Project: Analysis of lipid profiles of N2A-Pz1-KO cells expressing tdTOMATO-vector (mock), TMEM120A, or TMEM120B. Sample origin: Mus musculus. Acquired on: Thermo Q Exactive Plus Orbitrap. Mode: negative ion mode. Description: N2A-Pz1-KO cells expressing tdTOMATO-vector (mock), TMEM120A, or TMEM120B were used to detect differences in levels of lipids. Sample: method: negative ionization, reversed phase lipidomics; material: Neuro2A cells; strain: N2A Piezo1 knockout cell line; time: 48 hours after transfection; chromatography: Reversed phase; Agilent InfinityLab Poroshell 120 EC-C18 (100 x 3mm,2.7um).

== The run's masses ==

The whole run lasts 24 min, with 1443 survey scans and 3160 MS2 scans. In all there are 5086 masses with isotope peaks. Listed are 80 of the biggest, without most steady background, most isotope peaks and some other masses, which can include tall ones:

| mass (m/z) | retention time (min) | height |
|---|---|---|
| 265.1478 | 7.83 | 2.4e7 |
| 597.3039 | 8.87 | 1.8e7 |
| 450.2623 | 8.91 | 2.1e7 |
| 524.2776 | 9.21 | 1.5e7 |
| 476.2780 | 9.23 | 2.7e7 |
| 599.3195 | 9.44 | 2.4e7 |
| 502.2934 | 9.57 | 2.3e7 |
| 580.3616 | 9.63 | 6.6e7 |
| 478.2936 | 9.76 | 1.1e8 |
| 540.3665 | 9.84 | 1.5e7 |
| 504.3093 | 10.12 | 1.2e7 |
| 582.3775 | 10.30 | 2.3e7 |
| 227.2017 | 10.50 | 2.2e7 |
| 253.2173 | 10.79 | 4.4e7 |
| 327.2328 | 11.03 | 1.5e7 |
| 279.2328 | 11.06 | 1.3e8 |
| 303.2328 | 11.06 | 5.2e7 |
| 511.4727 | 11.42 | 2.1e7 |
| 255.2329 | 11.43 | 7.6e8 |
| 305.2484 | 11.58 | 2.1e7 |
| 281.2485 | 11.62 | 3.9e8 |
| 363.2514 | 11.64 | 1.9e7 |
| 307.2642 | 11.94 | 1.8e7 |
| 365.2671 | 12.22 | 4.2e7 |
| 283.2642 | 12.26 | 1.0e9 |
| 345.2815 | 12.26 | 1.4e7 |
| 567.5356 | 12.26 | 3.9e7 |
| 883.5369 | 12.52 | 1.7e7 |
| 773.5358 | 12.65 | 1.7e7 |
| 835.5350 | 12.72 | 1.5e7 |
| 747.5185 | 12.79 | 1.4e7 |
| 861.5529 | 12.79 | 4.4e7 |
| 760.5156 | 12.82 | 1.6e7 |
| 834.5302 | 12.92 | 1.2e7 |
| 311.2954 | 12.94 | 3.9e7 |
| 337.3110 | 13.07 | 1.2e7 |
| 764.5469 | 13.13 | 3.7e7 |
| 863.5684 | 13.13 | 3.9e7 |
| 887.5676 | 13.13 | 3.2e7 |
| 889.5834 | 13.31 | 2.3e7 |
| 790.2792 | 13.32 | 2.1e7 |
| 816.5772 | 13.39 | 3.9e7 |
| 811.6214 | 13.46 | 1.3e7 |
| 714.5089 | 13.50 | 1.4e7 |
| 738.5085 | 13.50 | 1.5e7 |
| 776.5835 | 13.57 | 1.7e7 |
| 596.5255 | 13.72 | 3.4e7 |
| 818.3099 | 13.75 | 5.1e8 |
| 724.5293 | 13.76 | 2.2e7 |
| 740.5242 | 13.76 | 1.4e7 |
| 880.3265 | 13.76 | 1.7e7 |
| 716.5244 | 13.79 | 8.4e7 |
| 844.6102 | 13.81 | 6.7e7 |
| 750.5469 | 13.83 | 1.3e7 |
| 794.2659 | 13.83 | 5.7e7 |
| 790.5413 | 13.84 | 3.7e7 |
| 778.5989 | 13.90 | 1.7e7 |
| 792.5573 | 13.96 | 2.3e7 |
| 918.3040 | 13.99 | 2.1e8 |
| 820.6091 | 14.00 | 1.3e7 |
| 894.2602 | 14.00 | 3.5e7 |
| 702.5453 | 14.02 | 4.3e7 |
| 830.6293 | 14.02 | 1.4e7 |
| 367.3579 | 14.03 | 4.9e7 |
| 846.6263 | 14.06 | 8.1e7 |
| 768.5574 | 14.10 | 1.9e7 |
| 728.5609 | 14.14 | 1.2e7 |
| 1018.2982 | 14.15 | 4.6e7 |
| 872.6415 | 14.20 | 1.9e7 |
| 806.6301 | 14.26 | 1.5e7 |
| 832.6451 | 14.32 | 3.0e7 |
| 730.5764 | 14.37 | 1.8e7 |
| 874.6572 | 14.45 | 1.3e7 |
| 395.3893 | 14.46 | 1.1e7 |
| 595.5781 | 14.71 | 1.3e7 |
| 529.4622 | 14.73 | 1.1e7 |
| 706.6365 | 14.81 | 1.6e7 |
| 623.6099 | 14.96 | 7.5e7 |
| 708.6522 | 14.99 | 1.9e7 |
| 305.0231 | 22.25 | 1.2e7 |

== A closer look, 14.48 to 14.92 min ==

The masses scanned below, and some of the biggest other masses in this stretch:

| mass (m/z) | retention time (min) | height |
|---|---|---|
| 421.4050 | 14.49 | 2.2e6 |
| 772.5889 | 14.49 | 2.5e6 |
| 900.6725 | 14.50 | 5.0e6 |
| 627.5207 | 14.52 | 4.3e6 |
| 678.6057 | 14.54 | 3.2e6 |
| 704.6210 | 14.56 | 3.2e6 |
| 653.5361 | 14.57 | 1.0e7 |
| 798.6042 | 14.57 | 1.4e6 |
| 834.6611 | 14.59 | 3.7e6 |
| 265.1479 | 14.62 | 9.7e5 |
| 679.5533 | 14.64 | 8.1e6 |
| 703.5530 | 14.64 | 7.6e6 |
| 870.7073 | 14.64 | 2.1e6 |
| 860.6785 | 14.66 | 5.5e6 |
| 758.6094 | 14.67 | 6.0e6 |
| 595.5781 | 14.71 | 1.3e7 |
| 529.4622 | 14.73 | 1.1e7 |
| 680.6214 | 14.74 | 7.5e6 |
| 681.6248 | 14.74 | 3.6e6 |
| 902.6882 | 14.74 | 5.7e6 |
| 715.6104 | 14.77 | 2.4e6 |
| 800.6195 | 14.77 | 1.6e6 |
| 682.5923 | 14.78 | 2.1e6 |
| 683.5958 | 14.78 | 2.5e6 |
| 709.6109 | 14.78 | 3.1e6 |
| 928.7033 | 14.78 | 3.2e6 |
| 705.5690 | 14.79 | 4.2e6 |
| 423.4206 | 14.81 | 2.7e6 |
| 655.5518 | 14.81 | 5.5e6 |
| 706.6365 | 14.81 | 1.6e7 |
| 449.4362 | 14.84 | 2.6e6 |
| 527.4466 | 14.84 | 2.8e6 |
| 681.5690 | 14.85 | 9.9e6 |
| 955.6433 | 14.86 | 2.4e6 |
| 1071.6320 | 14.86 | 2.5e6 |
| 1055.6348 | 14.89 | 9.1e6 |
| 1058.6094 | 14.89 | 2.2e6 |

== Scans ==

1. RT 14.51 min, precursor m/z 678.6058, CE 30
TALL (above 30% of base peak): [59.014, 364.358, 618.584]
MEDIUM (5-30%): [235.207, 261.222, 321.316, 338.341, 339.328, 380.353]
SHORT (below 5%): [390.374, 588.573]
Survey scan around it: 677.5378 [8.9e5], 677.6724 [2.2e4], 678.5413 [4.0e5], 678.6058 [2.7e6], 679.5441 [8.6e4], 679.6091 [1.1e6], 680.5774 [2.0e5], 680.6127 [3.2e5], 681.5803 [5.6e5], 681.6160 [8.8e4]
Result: Composition C42H80NO5-; not identified further. Confidence 0.98. Likely class: Sphingolipids.
Fragment ions:
  59.014 C2H3O2-
  235.207 C16H27O-
  261.222 C18H29O-
  321.316 C22H41O-
  338.341 C22H44NO-
  339.328 C22H43O2-
  364.358 C24H46NO-
  380.353 C24H46NO2-
  390.374 C26H48NO-
  588.573 C39H74NO2- (loss of C3H6O3)
  618.584 C40H76NO3- (loss of C2H4O2)

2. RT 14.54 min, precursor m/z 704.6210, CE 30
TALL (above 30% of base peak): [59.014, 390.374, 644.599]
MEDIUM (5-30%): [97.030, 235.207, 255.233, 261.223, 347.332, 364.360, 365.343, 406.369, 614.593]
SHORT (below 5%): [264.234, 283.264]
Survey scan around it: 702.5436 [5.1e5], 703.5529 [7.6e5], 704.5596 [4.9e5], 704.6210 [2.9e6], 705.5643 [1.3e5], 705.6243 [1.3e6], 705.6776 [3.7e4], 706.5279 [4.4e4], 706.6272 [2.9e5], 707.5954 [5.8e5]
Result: Composition C44H82NO5-; not identified further. Confidence 1.00. Likely class: Sphingolipids.
Fragment ions:
  59.014 C2H3O2-
  97.030 C5H5O2-
  235.207 C16H27O-
  255.233 C16H31O2-
  261.223 C18H29O-
  264.234 C17H30NO-
  283.264 C18H35O2-
  347.332 C24H43O-
  364.360 C24H46NO-
  365.343 C24H45O2-
  390.374 C26H48NO-
  406.369 C26H48NO2-
  644.599 C42H78NO3- (loss of C2H4O2)

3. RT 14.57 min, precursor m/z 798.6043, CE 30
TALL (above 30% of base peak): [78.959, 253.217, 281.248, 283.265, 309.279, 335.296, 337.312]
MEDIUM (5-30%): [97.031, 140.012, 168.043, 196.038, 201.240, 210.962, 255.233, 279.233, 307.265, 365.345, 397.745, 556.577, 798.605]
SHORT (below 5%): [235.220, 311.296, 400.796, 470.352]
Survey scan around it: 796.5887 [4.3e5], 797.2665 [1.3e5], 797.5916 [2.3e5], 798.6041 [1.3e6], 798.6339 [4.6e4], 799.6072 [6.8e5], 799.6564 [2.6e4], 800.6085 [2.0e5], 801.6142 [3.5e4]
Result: Lipid: PE 40:2 (C45H86NO8P, [M-H]-). Sum composition; the individual chains are not resolved.
Fragment ions:
  78.959 O3P-
  140.012 C2H7NO4P-
  168.043 C4H11NO4P-
  196.038 C5H11NO5P-
  253.217 C16H29O2-
  255.233 C16H31O2-
  279.233 C18H31O2-
  281.248 C18H33O2-
  283.265 C18H35O2-
  307.265 C20H35O2-
  309.279 C20H37O2-
  311.296 C20H39O2-
  335.296 C22H39O2-
  337.312 C22H41O2-
  365.345 C24H45O2-
  798.605 C45H85NO8P- precursor

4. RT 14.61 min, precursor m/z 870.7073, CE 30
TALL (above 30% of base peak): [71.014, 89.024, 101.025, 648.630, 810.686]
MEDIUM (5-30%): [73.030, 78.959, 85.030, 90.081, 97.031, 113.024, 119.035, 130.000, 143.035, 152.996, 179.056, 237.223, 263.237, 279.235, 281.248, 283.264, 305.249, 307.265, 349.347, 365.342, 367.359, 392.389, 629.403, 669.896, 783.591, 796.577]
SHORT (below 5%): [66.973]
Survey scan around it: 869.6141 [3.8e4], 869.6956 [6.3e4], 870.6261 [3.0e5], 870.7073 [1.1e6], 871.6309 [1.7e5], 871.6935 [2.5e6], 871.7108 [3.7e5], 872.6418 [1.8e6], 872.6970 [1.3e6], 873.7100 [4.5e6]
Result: Lipid HexCer 42:1;O2 (C48H93NO8, [M+CH3COO]-); chains and positions are not fixed. Confidence 0.95.
Fragment ions:
  71.014 C3H3O2-
  73.030 C3H5O2-
  85.030 C4H5O2-
  89.024 C3H5O3-
  97.031 C5H5O2-
  101.025 C4H5O3-
  113.024 C5H5O3-
  119.035 C4H7O4-
  143.035 C6H7O4-
  179.056 C6H11O6-
  237.223 C16H29O-
  263.237 C18H31O-
  279.235 C18H31O2-
  281.248 C18H33O2-
  283.264 C18H35O2-
  305.249 C20H33O2-
  307.265 C20H35O2-
  349.347 C24H45O-
  365.342 C24H45O2-
  367.359 C24H47O2-
  392.389 C26H50NO-
  648.630 C42H82NO3-
  810.686 C48H92NO8- (loss of C2H4O2)

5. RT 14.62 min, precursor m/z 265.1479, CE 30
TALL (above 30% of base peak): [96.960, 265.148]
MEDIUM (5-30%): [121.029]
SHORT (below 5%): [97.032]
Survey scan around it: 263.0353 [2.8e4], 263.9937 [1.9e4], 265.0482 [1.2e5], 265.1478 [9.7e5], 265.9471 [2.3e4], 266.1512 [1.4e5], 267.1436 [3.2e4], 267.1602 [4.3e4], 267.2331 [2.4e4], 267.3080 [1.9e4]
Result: Likely Dodecyl sulfate, CCCCCCCCCCCCOS(=O)(=O)O or a close isomer (C12H26O4S, [M-H]-). Confidence 0.74. Likely class: Organic sulfuric acids and derivatives.
Fragment ions:
  96.960 HO4S- (loss of C12H24)
  265.148 C12H25O4S- precursor

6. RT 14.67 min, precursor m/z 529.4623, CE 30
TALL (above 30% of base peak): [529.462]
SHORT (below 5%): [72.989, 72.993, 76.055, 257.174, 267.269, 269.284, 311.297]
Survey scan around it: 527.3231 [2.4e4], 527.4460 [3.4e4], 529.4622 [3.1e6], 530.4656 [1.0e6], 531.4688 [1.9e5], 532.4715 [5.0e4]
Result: Best ion formula, uncertain: C35H61O3-. Confidence 0.50.
Fragment ions:
  72.993 C2HO3-
  267.269 C18H35O-
  269.284 C18H37O-
  311.297 C20H39O2-
  529.462 C35H61O3- precursor

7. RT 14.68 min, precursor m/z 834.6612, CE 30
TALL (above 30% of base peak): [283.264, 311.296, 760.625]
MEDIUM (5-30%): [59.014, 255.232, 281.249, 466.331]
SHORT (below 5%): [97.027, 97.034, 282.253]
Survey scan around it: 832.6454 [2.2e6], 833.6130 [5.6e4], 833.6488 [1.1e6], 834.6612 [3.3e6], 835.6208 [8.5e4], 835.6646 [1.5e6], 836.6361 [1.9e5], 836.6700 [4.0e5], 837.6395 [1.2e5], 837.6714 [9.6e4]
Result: Lipid PC O-36:0 (C44H90NO7P, [M+CH3COO]-); chains and positions are not fixed. Confidence 0.94.
Fragment ions:
  59.014 C2H3O2-
  255.232 C16H31O2-
  281.249 C18H33O2-
  283.264 C18H35O2-
  311.296 C20H39O2-
  466.331 C23H49NO6P-

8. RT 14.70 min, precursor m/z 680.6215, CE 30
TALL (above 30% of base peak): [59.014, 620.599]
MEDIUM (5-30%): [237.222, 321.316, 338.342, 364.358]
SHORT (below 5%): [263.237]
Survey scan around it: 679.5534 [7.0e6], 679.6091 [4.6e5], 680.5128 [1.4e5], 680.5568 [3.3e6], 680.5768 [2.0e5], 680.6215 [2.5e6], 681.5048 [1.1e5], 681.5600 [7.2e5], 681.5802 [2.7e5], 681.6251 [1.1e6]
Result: Composition C42H82NO5-; not identified further. Confidence 1.00. Likely class: Sphingolipids.
Fragment ions:
  59.014 C2H3O2-
  237.222 C16H29O-
  263.237 C18H31O-
  321.316 C22H41O-
  338.342 C22H44NO-
  364.358 C24H46NO-
  620.599 C40H78NO3- (loss of C2H4O2)

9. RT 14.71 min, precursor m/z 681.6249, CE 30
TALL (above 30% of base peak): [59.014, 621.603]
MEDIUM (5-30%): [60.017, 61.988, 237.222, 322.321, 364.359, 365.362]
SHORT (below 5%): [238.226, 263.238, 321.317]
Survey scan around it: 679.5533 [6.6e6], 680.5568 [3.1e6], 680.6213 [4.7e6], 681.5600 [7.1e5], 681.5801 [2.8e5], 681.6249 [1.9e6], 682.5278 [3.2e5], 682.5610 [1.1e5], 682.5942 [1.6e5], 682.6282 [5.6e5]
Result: Composition C42H82NO5-; not identified further. Confidence 0.98. Likely class: Sphingolipids. The selected precursor is its M+1 isotope peak.

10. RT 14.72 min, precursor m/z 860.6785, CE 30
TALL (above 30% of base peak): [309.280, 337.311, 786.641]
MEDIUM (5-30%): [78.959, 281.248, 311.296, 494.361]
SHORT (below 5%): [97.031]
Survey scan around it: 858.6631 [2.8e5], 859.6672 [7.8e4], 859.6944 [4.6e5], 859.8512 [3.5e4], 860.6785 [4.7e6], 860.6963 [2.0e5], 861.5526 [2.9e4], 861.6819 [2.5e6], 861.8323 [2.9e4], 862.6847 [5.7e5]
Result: Likely formula C46H92NO7P ([M+CH3COO]-, ion C48H95NO9P-). Confidence 0.96. Likely class: Glycerophospholipids.
Fragment ions:
  78.959 O3P-
  281.248 C18H33O2-
  309.280 C20H37O2-
  311.296 C20H39O2-
  337.311 C22H41O2-
  494.361 C25H53NO6P-

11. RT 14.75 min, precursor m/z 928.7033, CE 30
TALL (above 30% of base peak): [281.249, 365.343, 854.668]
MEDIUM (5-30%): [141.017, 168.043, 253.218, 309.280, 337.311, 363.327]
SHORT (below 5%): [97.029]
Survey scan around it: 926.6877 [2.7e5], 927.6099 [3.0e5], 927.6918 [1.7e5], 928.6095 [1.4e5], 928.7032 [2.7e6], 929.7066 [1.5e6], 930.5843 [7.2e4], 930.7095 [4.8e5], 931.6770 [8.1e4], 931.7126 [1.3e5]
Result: Fragments are those of a phosphatidylcholine. Mass fits PC 18:1_24:1, C50H96NO8P, as [M+CH3COO]-.
Fragment ions:
  97.029 C5H5O2-
  168.043 C4H11NO4P-
  253.218 C16H29O2-
  281.249 C18H33O2-
  309.280 C20H37O2-
  337.311 C22H41O2-
  363.327 C24H43O2-
  365.343 C24H45O2-

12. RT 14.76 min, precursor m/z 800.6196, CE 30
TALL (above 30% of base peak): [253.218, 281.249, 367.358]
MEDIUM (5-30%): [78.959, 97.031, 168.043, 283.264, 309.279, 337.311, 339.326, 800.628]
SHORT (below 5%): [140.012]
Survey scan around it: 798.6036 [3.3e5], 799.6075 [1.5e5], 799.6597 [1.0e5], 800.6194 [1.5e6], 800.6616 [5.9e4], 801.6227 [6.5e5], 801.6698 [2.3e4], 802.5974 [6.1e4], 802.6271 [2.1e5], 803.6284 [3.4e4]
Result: PE 40:1, C45H88NO8P, [M-H]-; phosphatidylethanolamine by its class-specific fragments. Only the total of carbons and double bonds is known.
Fragment ions:
  78.959 O3P-
  140.012 C2H7NO4P-
  168.043 C4H11NO4P-
  253.218 C16H29O2-
  281.249 C18H33O2-
  283.264 C18H35O2-
  309.279 C20H37O2-
  337.311 C22H41O2-
  339.326 C22H43O2-
  367.358 C24H47O2-

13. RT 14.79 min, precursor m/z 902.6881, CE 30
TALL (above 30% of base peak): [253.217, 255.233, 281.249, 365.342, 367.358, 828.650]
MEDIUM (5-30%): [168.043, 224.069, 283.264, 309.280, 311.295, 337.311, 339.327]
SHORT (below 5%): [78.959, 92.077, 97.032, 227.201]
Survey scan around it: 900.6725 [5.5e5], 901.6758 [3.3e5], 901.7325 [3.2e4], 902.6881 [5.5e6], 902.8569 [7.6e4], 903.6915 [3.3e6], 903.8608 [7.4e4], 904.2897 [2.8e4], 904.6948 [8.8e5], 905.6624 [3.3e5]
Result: [M+CH3COO]- of PC 40:1, C48H94NO8P (rule-based lipid annotation).
Fragment ions:
  78.959 O3P-
  168.043 C4H11NO4P-
  224.069 C7H15NO5P-
  227.201 C14H27O2-
  253.217 C16H29O2-
  255.233 C16H31O2-
  281.249 C18H33O2-
  283.264 C18H35O2-
  309.280 C20H37O2-
  311.295 C20H39O2-
  337.311 C22H41O2-
  339.327 C22H43O2-
  365.342 C24H45O2-
  367.358 C24H47O2-
  828.650 C47H91NO8P- (loss of C3H6O2)

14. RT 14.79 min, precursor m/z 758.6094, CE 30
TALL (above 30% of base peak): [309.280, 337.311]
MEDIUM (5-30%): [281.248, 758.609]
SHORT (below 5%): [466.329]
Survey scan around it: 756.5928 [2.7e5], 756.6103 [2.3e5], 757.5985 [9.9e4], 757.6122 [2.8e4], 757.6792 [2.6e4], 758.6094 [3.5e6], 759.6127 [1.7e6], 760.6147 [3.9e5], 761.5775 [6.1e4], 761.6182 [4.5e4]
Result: Probably PE O-38:1, C43H86NO7P, as [M-H]-. Confidence 0.77.
Fragment ions:
  281.248 C18H33O2-
  309.280 C20H37O2-
  337.311 C22H41O2-
  466.329 C23H49NO6P-
  758.609 C43H85NO7P- precursor

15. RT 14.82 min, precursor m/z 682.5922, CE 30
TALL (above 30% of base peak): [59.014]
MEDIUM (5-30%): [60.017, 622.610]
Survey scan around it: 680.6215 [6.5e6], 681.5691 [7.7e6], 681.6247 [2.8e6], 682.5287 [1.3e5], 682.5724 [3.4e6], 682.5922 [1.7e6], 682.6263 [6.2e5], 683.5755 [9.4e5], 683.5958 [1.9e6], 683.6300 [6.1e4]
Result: By mass alone: 59.014 C2H3O2-. Formula: undetermined. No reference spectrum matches. The spectrum may be mixed.

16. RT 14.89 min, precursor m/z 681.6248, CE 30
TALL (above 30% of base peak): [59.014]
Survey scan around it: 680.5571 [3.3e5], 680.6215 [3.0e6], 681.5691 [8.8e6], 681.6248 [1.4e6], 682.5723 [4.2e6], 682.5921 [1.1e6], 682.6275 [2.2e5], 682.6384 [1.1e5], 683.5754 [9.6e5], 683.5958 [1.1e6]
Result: Lipid Cer 40:1;O2 (C40H79NO3, [M+CH3COO]-); chains and positions are not fixed. The selected precursor is its M+1 isotope peak. Confidence 0.93. The spectrum may be mixed.

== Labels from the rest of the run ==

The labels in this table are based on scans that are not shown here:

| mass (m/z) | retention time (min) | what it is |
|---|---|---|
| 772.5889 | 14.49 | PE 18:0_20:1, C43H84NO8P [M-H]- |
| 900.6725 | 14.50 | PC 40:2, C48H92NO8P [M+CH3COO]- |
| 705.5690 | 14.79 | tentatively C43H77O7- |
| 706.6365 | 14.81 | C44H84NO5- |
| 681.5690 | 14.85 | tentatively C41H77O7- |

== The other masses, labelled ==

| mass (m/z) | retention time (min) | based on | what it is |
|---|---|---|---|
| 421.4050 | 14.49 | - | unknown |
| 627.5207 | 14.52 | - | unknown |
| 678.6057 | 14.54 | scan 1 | C42H80NO5- |
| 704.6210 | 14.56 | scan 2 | C44H82NO5- |
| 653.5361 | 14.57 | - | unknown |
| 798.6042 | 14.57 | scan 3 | PE 40:2, C45H86NO8P [M-H]- |
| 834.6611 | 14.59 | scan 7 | PC O-36:0, C44H90NO7P [M+CH3COO]- |
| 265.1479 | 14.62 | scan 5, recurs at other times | likely Dodecyl sulfate or an isomer, C12H26O4S [M-H]-, usually a lab contaminant (perhaps background, or a peak's tail) |
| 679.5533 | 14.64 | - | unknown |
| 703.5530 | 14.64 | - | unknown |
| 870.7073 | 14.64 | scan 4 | HexCer 42:1;O2, C48H93NO8 [M+CH3COO]- |
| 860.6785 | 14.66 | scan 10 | probably C46H92NO7P [M+CH3COO]- |
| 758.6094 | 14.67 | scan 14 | likely PE O-38:1, C43H86NO7P [M-H]- |
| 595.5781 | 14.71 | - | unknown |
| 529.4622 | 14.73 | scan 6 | tentatively C35H61O3- |
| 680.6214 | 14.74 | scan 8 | C42H82NO5- |
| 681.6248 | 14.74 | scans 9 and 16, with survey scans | probably an isotope peak of 680.6214 |
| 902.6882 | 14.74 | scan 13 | PC 40:1, C48H94NO8P [M+CH3COO]- |
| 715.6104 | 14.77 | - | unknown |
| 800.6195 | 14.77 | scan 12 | PE 40:1, C45H88NO8P [M-H]- |
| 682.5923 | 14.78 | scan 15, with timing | probably [M+Cl]- of the molecule that gives 706.6365 (C42H81NO3) |
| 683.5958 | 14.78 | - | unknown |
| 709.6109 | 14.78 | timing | probably [M+NO3]- of the molecule that gives 706.6365 (C42H81NO3) |
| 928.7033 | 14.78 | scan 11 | PC 18:1_24:1, C50H96NO8P [M+CH3COO]- |
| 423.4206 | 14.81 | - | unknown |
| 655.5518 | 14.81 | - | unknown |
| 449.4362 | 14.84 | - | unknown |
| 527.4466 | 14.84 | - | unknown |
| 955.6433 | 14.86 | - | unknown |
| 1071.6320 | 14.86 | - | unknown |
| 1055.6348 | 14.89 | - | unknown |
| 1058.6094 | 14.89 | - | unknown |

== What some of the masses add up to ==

- At 14.81 min, 3 masses probably come from one molecule, C42H81NO3: 706.6365 [M+CH3COO]-, 682.5923 [M+Cl]- and 709.6109 [M+NO3]-.